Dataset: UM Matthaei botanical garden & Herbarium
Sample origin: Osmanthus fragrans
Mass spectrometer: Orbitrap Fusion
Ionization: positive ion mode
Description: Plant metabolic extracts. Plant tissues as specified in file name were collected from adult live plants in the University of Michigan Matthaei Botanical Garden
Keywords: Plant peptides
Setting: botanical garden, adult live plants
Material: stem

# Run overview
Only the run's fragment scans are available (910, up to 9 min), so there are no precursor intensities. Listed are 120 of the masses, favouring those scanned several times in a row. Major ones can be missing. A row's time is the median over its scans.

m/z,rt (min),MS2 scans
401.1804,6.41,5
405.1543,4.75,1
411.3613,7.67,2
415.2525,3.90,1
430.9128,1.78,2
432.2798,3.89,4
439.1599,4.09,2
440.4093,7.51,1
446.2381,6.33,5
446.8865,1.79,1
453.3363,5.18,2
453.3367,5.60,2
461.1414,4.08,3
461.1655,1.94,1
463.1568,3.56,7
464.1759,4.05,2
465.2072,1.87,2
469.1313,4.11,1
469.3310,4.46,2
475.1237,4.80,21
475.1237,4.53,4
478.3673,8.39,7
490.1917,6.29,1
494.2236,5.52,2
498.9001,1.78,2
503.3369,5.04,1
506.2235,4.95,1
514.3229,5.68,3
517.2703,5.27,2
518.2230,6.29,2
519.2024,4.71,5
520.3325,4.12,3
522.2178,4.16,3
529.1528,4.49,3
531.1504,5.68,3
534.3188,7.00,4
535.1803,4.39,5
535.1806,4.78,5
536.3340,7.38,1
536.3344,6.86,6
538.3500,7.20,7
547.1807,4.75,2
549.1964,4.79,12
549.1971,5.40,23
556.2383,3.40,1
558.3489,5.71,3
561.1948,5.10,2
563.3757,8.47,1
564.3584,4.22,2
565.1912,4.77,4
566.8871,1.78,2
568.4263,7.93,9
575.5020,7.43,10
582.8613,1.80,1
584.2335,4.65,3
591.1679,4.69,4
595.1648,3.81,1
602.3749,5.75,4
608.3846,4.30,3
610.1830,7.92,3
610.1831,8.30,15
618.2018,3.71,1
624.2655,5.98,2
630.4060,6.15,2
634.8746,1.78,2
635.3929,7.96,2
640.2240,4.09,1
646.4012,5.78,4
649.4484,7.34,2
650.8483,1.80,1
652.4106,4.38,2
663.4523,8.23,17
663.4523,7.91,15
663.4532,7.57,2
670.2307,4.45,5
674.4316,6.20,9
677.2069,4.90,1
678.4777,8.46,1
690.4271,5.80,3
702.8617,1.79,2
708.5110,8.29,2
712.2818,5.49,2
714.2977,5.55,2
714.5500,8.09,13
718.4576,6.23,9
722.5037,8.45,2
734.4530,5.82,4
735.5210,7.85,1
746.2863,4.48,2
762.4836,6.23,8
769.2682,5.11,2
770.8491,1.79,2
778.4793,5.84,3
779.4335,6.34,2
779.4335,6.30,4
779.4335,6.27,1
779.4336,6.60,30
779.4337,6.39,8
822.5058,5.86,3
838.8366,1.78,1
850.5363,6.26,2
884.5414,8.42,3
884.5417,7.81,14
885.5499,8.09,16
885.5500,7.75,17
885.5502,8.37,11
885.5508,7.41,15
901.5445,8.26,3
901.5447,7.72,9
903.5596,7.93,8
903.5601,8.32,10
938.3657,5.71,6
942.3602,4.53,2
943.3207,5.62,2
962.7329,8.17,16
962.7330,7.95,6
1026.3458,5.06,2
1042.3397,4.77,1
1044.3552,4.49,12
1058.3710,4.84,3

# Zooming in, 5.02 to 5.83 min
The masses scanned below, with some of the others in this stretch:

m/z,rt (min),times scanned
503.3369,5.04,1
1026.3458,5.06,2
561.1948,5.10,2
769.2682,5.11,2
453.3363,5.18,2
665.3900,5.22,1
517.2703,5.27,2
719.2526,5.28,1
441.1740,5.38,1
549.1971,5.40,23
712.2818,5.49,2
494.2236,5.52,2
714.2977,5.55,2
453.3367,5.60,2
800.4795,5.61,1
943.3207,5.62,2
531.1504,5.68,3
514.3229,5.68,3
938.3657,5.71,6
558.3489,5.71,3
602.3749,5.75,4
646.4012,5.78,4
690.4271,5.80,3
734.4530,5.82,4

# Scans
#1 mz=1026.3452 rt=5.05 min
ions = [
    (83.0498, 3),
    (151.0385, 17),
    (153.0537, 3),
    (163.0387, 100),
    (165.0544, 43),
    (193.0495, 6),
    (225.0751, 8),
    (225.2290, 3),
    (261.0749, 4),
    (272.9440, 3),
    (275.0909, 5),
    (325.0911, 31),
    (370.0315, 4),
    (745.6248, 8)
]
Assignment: Ion formula probably C46H60NO25+. (p = 0.72).
Peaks:
151.0385: C8H7O3+
163.0387: C9H7O3+
165.0544: C9H9O3+
193.0495: C10H9O4+
225.0751: C11H13O5+
275.0909: C15H15O5+
325.0911: C15H17O8+

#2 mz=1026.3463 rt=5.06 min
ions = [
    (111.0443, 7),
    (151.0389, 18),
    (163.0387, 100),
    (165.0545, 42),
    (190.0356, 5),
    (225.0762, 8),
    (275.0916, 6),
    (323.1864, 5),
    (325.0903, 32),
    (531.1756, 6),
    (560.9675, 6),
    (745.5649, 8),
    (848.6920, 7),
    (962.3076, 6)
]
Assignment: Ion formula probably C46H60NO25+. (p = 0.72).
Peaks:
111.0443: C6H7O2+
151.0389: C8H7O3+
163.0387: C9H7O3+
165.0545: C9H9O3+
190.0356: C6H8NO6+
225.0762: C11H13O5+
275.0916: C15H15O5+
323.1864: C18H27O5+

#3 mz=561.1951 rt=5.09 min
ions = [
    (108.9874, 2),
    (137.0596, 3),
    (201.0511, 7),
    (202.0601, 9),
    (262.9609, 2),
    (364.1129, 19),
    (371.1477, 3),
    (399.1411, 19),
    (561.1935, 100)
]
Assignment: Likely formula C26H34O12 ([M+Na]+, ion C26H34NaO12+). (p = 0.96).
Ranked candidates for C26H34O12 [M+Na]+:
Citrusin A, COc1cc(C=CCO)ccc1OC(CO)C(O)c1ccc(OC2OC(CO)C(O)C(O)C2O)c(OC)c1 17%
something else 83%
Peaks:
137.0596: C8H9O2+
202.0601: C10H11NaO3+•
364.1129: C16H21NaO8+•
399.1411: C20H24NaO7+
561.1935: precursor

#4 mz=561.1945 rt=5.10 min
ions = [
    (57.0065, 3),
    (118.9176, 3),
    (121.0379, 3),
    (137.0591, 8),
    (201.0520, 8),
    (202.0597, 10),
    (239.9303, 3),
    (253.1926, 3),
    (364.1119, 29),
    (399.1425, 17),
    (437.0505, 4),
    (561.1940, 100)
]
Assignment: Likely formula C26H34O12 ([M+Na]+, ion C26H34NaO12+). (p = 0.94).
Ranked candidates for C26H34O12 [M+Na]+:
Citrusin A, COc1cc(C=CCO)ccc1OC(CO)C(O)c1ccc(OC2OC(CO)C(O)C(O)C2O)c(OC)c1 17%
something else 83%
Peaks:
137.0591: C8H9O2+
201.0520: C10H10NaO3+
202.0597: C10H11NaO3+•
364.1119: C16H21NaO8+•
399.1425: C20H24NaO7+
561.1940: precursor

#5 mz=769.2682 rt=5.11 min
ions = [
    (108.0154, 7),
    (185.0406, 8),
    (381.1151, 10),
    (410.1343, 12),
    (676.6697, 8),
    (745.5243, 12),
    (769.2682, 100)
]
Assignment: Ion formula C37H46NaO16+; adduct and structure open. This scan alone may not settle the call.

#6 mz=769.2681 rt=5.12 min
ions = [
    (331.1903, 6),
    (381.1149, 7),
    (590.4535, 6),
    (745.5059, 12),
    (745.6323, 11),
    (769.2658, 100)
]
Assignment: Ion formula C37H46NaO16+; adduct and structure open. This scan alone may not settle the call.

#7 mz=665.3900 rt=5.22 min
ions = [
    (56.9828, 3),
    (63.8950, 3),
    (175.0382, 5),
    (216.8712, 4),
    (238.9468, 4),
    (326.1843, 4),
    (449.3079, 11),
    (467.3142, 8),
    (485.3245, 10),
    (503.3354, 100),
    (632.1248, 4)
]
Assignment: Ion formula probably C36H57O11+. Another ion of the same compound would help confirm this. (p = 0.87).
Peaks:
175.0382: C10H7O3+
467.3142: C30H43O4+
485.3245: C30H45O5+
503.3354: C30H47O6+

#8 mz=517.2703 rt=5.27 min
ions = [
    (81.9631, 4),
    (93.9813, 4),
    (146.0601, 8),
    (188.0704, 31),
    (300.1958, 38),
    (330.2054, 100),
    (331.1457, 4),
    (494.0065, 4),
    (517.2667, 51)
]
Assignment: Tentative formulas, best first: C31H37N2O5+, score 0.41. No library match.

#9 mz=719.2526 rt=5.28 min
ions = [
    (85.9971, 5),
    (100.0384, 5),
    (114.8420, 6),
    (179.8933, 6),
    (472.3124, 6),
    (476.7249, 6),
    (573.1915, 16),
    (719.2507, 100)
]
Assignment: Ion formula probably C33H44NaO16+. This scan alone may not settle the call.

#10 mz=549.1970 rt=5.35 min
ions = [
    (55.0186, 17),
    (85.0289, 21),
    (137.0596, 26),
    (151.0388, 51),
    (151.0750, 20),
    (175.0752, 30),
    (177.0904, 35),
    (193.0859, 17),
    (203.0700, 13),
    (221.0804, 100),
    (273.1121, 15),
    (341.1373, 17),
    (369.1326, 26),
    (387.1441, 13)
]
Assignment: Ion formula C27H33O12+; adduct and structure open. (p = 0.99).
Peaks:
55.0186: C3H3O+
85.0289: C4H5O2+
137.0596: C8H9O2+
151.0388: C8H7O3+
151.0750: C9H11O2+
175.0752: C11H11O2+
177.0904: C11H13O2+
193.0859: C11H13O3+
203.0700: C12H11O3+
221.0804: C12H13O4+
273.1121: C16H17O4+
341.1373: C20H21O5+
369.1326: C21H21O6+
387.1441: C21H23O7+

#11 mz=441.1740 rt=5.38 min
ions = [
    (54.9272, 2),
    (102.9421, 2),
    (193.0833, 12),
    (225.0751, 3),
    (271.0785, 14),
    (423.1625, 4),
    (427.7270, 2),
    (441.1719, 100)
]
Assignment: Likely formula C19H30O10 ([M+Na]+, ion C19H30NaO10+). This scan alone may not settle the call. (p = 0.86).
Ranked candidates for C19H30O10 [M+Na]+:
CC(C)C1=CC(OC2OC(COC(=O)CC(=O)O)C(O)C(O)C2O)C(C)(O)CC1 14%
C=CC(C)(O)CCC=C(C)COC1OC(COC(=O)CC(=O)O)C(O)C(O)C1O (in silico) 4%
something else 82%
Peaks:
193.0833: C9H14NaO3+
225.0751: C11H13O5+
271.0785: C10H16NaO7+
423.1625: C19H28NaO9+ loss of H2O
441.1719: precursor

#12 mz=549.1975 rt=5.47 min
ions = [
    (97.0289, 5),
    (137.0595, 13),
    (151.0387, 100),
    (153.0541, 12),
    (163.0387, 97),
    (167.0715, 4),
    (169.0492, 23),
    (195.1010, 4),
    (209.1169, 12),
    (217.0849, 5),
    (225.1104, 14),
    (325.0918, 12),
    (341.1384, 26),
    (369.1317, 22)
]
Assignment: Ion formula C27H33O12+; adduct and structure open. (p = 0.94).
Peaks:
97.0289: C5H5O2+
137.0595: C8H9O2+
151.0387: C8H7O3+
153.0541: C8H9O3+
163.0387: C9H7O3+
169.0492: C8H9O4+
195.1010: C11H15O3+
209.1169: C12H17O3+
325.0918: C15H17O8+
341.1384: C20H21O5+
369.1317: C21H21O6+

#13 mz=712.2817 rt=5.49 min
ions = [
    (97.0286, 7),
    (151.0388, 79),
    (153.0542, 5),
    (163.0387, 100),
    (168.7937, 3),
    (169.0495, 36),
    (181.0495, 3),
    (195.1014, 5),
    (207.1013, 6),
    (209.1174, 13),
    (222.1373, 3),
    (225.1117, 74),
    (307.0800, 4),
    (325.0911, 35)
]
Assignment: Likely formula C33H42O16 ([M+NH4]+, ion C33H46NO16+). (p = 0.95).
Peaks:
97.0286: C5H5O2+
151.0388: C8H7O3+
153.0542: C8H9O3+
163.0387: C9H7O3+
169.0495: C8H9O4+
195.1014: C11H15O3+
207.1013: C12H15O3+
209.1174: C12H17O3+
225.1117: C12H17O4+
325.0911: C15H17O8+

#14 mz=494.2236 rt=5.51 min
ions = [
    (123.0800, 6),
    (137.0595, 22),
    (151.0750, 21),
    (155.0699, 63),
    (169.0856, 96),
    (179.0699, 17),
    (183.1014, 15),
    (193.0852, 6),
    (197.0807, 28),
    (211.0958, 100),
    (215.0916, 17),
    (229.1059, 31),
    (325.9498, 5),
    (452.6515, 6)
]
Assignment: Likely formula C21H32O12 ([M+NH4]+, ion C21H36NO12+). (p = 0.75).
Peaks:
123.0800: C8H11O+
137.0595: C8H9O2+
151.0750: C9H11O2+
155.0699: C8H11O3+
169.0856: C9H13O3+
179.0699: C10H11O3+
183.1014: C10H15O3+
193.0852: C11H13O3+
197.0807: C10H13O4+
211.0958: C11H15O4+
215.0916: C10H15O5+

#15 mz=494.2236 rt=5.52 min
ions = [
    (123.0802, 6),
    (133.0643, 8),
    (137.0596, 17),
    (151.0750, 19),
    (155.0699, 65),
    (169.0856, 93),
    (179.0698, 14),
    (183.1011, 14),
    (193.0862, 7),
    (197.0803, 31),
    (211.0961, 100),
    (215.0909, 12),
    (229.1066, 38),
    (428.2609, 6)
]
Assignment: Likely formula C21H32O12 ([M+NH4]+, ion C21H36NO12+). (p = 0.74).
Peaks:
123.0802: C8H11O+
133.0643: C9H9O+
137.0596: C8H9O2+
151.0750: C9H11O2+
155.0699: C8H11O3+
169.0856: C9H13O3+
179.0698: C10H11O3+
183.1011: C10H15O3+
193.0862: C11H13O3+
197.0803: C10H13O4+
211.0961: C11H15O4+
215.0909: C10H15O5+
229.1066: C11H17O5+

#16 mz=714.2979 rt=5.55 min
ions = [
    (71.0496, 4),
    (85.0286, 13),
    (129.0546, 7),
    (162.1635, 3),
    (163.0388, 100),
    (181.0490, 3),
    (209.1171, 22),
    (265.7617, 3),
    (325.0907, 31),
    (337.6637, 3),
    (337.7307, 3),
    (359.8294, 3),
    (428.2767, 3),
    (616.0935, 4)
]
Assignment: Likely formula C33H44O16 ([M+NH4]+, ion C33H48NO16+). (p = 0.98).
Peaks:
71.0496: C4H7O+
85.0286: C4H5O2+
129.0546: C6H9O3+
163.0388: C9H7O3+
209.1171: C12H17O3+
325.0907: C15H17O8+

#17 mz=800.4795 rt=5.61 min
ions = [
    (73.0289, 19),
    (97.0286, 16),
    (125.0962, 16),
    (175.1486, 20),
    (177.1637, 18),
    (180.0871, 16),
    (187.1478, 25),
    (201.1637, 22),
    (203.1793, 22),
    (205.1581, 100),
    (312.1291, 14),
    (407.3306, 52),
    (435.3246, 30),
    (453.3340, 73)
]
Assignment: Likely formula C41H66O14 ([M+NH4]+, ion C41H70NO14+). (p = 0.99).
Ranked candidates for C41H66O14 [M+NH4]+:
CC1(C)CCC2(C(=O)OC3OC(CO)C(O)C(O)C3OC3OCC(O)C(O)C3O)CCC3(C)C(=CCC4C5(C)CC(O)C(O)C(C)(CO)C5CCC43C)C2C1 5%
3-Ara-28-Glc-Bayogenin, CC1(C)CCC2(C(=O)OC3OC(CO)C(O)C(O)C3O)CCC3(C)C(=CCC4C5(C)CC(O)C(OC6OCC(O)C(O)C6O)C(C)(CO)C5CCC43C)C2C1 3%
CC1CCC2(C(=O)OC3OC(CO)C(O)C(O)C3OC3OCC(O)C(O)C3O)CCC3(C)C(=CCC4C5(C)CC(O)C(O)C(C)(CO)C5CCC43C)C2C1C 3%
something else 89%
Peaks:
73.0289: C3H5O2+
97.0286: C5H5O2+
125.0962: C8H13O+
175.1486: C13H19+
177.1637: C13H21+
180.0871: C6H14NO5+
187.1478: C14H19+
201.1637: C15H21+
203.1793: C15H23+
205.1581: C14H21O+
312.1291: C11H22NO9+
407.3306: C29H43O+
435.3246: C30H43O2+

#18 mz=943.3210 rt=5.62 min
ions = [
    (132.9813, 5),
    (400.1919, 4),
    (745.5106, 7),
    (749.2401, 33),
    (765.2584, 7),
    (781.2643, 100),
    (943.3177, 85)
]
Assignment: Ion formula C44H56NaO21+; adduct and structure open. Another ion of the same compound would help confirm this.

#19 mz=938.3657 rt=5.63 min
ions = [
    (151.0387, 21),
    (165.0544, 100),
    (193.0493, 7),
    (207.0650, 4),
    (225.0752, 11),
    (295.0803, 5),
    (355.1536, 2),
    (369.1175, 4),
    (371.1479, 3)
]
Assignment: Likely formula C44H56O21 ([M+NH4]+, ion C44H60NO21+). (p = 0.96). Likely class: Saccharolipids.
Ranked candidates for C44H56O21 [M+NH4]+:
CC=C1C(OC2OC(CO)C(O)C(O)C2O)OC=C(C(=O)OC)C1CC(=O)OCC1OC(Oc2ccc(C3OCC4C(c5ccc(OC)c(OC)c5)OCC34)cc2OC)C(O)C(O)C1O (in silico) 22%
something else 78%
Peaks:
151.0387: C8H7O3+
165.0544: C9H9O3+
193.0493: C10H9O4+
225.0752: C11H13O5+
295.0803: C14H15O7+
369.1175: C17H21O9+

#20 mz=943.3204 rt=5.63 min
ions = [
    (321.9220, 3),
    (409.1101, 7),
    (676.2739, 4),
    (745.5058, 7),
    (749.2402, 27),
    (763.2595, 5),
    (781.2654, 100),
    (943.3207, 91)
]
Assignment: Likely formula C44H56O21 ([M+Na]+, ion C44H56NaO21+). Another ion of the same compound would help confirm this. (p = 0.90).
Peaks:
409.1101: C17H22NaO10+
749.2402: C37H42NaO15+
763.2595: C38H44NaO15+
781.2654: C38H46NaO16+
943.3207: precursor

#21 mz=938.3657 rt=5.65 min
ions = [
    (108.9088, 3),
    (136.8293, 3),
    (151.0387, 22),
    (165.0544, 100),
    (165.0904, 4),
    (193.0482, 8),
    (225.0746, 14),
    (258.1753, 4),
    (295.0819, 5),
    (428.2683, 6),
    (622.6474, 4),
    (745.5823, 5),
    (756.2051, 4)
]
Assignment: Likely formula C44H56O21 ([M+NH4]+, ion C44H60NO21+). This scan alone may not settle the call. (p = 0.74).
Peaks:
151.0387: C8H7O3+
165.0544: C9H9O3+
295.0819: C14H15O7+

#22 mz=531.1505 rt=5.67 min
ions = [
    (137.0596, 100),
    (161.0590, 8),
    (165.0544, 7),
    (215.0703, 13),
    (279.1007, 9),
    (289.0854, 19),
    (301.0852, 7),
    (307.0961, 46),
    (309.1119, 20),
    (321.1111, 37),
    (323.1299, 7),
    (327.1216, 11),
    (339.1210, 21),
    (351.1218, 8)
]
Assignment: Likely formula C26H26O12 ([M+H]+, ion C26H27O12+). This scan alone may not settle the call. (p = 0.77).
Peaks:
137.0596: C8H9O2+
161.0590: C10H9O2+
165.0544: C9H9O3+
215.0703: C13H11O3+
279.1007: C18H15O3+
289.0854: C19H13O3+
301.0852: C20H13O3+
307.0961: C19H15O4+
309.1119: C19H17O4+
321.1111: C20H17O4+
327.1216: C19H19O5+
351.1218: C21H19O5+

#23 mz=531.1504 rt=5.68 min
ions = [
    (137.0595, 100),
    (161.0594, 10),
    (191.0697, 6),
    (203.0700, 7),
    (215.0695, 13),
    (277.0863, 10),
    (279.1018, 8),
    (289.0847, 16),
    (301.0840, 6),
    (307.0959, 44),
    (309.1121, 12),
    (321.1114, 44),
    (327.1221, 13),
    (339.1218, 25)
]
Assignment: Likely formula C26H26O12 ([M+H]+, ion C26H27O12+). This scan alone may not settle the call. (p = 0.76).
Peaks:
137.0595: C8H9O2+
161.0594: C10H9O2+
191.0697: C11H11O3+
203.0700: C12H11O3+
215.0695: C13H11O3+
277.0863: C18H13O3+
279.1018: C18H15O3+
289.0847: C19H13O3+
307.0959: C19H15O4+
309.1121: C19H17O4+
321.1114: C20H17O4+
327.1221: C19H19O5+
339.1218: C20H19O5+

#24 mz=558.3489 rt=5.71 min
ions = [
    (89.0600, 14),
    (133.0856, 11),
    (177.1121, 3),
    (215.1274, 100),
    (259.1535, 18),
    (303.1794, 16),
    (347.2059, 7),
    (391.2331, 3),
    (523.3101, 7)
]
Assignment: Likely formula C25H48O12 ([M+NH4]+, ion C25H52NO12+). (p = 0.99).
Ranked candidates for C25H48O12 [M+NH4]+:
O=C(O)CCCCCCCC(=O)OCCOCCOCCOCCOCCOCCOCCOCCO (in silico) 13%
O=C(CCCCCCCC(=O)OCCOCCOCCOCCO)OCCOCCOCCOCCO (in silico) 9%
something else 78%
Peaks:
89.0600: C4H9O2+
133.0856: C6H13O3+
215.1274: C11H19O4+
259.1535: C13H23O5+
303.1794: C15H27O6+
523.3101: C25H47O11+ loss of H2O + NH3

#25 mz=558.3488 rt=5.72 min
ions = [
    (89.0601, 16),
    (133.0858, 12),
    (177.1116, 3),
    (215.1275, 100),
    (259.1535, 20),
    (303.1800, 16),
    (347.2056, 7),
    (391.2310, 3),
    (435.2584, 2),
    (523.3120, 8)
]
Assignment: Likely formula C25H48O12 ([M+NH4]+, ion C25H52NO12+). (p = 0.99).
Ranked candidates for C25H48O12 [M+NH4]+:
O=C(O)CCCCCCCC(=O)OCCOCCOCCOCCOCCOCCOCCOCCO (in silico) 13%
O=C(CCCCCCCC(=O)OCCOCCOCCOCCO)OCCOCCOCCOCCO (in silico) 9%
something else 78%
Peaks:
89.0601: C4H9O2+
133.0858: C6H13O3+
215.1275: C11H19O4+
259.1535: C13H23O5+
303.1800: C15H27O6+
523.3120: C25H47O11+ loss of H2O + NH3

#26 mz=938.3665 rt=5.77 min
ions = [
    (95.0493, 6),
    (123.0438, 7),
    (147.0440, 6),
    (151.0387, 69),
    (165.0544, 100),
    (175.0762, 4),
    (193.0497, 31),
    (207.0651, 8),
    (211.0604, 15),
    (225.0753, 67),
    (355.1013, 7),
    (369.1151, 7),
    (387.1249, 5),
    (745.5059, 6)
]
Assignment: Likely formula C44H56O21 ([M+NH4]+, ion C44H60NO21+). (p = 0.96). Likely class: Saccharolipids.
Ranked candidates for C44H56O21 [M+NH4]+:
CC=C1C(OC2OC(CO)C(O)C(O)C2O)OC=C(C(=O)OC)C1CC(=O)OCC1OC(Oc2ccc(C3OCC4C(c5ccc(OC)c(OC)c5)OCC34)cc2OC)C(O)C(O)C1O (in silico) 22%
something else 78%
Peaks:
95.0493: C6H7O+
123.0438: C7H7O2+
147.0440: C9H7O2+
151.0387: C8H7O3+
165.0544: C9H9O3+
175.0762: C11H11O2+
193.0497: C10H9O4+
207.0651: C11H11O4+
211.0604: C10H11O5+
225.0753: C11H13O5+
355.1013: C16H19O9+
387.1249: C24H19O5+

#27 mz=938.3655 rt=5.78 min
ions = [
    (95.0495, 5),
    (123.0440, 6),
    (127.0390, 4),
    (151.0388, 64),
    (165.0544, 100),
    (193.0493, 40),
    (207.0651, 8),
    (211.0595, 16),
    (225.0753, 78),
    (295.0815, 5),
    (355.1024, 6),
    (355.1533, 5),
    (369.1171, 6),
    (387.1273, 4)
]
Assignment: Likely formula C44H56O21 ([M+NH4]+, ion C44H60NO21+). (p = 0.96).
Ranked candidates for C44H56O21 [M+NH4]+:
CC=C1C(OC2OC(CO)C(O)C(O)C2O)OC=C(C(=O)OC)C1CC(=O)OCC1OC(Oc2ccc(C3OCC4C(c5ccc(OC)c(OC)c5)OCC34)cc2OC)C(O)C(O)C1O (in silico) 22%
something else 78%
Peaks:
95.0495: C6H7O+
123.0440: C7H7O2+
127.0390: C6H7O3+
151.0388: C8H7O3+
165.0544: C9H9O3+
193.0493: C10H9O4+
207.0651: C11H11O4+
211.0595: C10H11O5+
225.0753: C11H13O5+
295.0815: C14H15O7+
355.1024: C16H19O9+
355.1533: C21H23O5+
369.1171: C17H21O9+
387.1273: C17H23O10+

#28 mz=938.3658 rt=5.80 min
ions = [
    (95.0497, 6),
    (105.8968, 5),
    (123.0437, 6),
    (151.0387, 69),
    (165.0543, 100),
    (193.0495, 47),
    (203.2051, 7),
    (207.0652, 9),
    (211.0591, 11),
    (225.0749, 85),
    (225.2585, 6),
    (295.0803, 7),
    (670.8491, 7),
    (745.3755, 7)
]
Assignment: Likely formula C44H56O21 ([M+NH4]+, ion C44H60NO21+). (p = 0.96).
Ranked candidates for C44H56O21 [M+NH4]+:
CC=C1C(OC2OC(CO)C(O)C(O)C2O)OC=C(C(=O)OC)C1CC(=O)OCC1OC(Oc2ccc(C3OCC4C(c5ccc(OC)c(OC)c5)OCC34)cc2OC)C(O)C(O)C1O (in silico) 22%
something else 78%
Peaks:
95.0497: C6H7O+
123.0437: C7H7O2+
151.0387: C8H7O3+
165.0543: C9H9O3+
193.0495: C10H9O4+
207.0652: C11H11O4+
225.0749: C11H13O5+
225.2585: C16H33+
295.0803: C14H15O7+

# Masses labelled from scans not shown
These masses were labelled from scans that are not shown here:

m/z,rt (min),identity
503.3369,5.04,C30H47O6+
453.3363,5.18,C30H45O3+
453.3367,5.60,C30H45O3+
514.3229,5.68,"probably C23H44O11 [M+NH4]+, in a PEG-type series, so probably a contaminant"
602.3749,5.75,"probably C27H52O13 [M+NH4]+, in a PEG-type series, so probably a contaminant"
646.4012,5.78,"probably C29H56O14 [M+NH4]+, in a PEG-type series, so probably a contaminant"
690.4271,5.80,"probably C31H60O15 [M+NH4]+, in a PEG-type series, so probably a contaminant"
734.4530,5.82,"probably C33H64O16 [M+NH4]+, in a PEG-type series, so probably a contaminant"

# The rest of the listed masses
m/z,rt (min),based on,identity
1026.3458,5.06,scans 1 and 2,tentatively C46H60NO25+
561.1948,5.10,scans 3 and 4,probably C26H34O12 [M+Na]+
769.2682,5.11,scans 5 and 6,probably C37H46NaO16+
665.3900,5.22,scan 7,tentatively C36H57O11+
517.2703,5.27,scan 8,unknown
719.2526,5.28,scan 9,tentatively C33H44NaO16+
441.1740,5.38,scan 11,probably C19H30O10 [M+Na]+
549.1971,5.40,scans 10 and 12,C27H33O12+
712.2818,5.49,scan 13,probably C33H42O16 [M+NH4]+
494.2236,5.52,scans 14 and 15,probably C21H32O12 [M+NH4]+
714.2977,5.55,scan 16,probably C33H44O16 [M+NH4]+
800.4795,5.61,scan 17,probably C41H66O14 [M+NH4]+
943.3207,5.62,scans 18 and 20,probably C44H56O21 [M+Na]+
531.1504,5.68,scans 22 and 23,probably C26H26O12 [M+H]+
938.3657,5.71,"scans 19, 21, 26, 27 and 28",probably C44H56O21 [M+NH4]+
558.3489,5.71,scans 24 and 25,"probably C25H48O12 [M+NH4]+, in a PEG-type series, so probably a contaminant"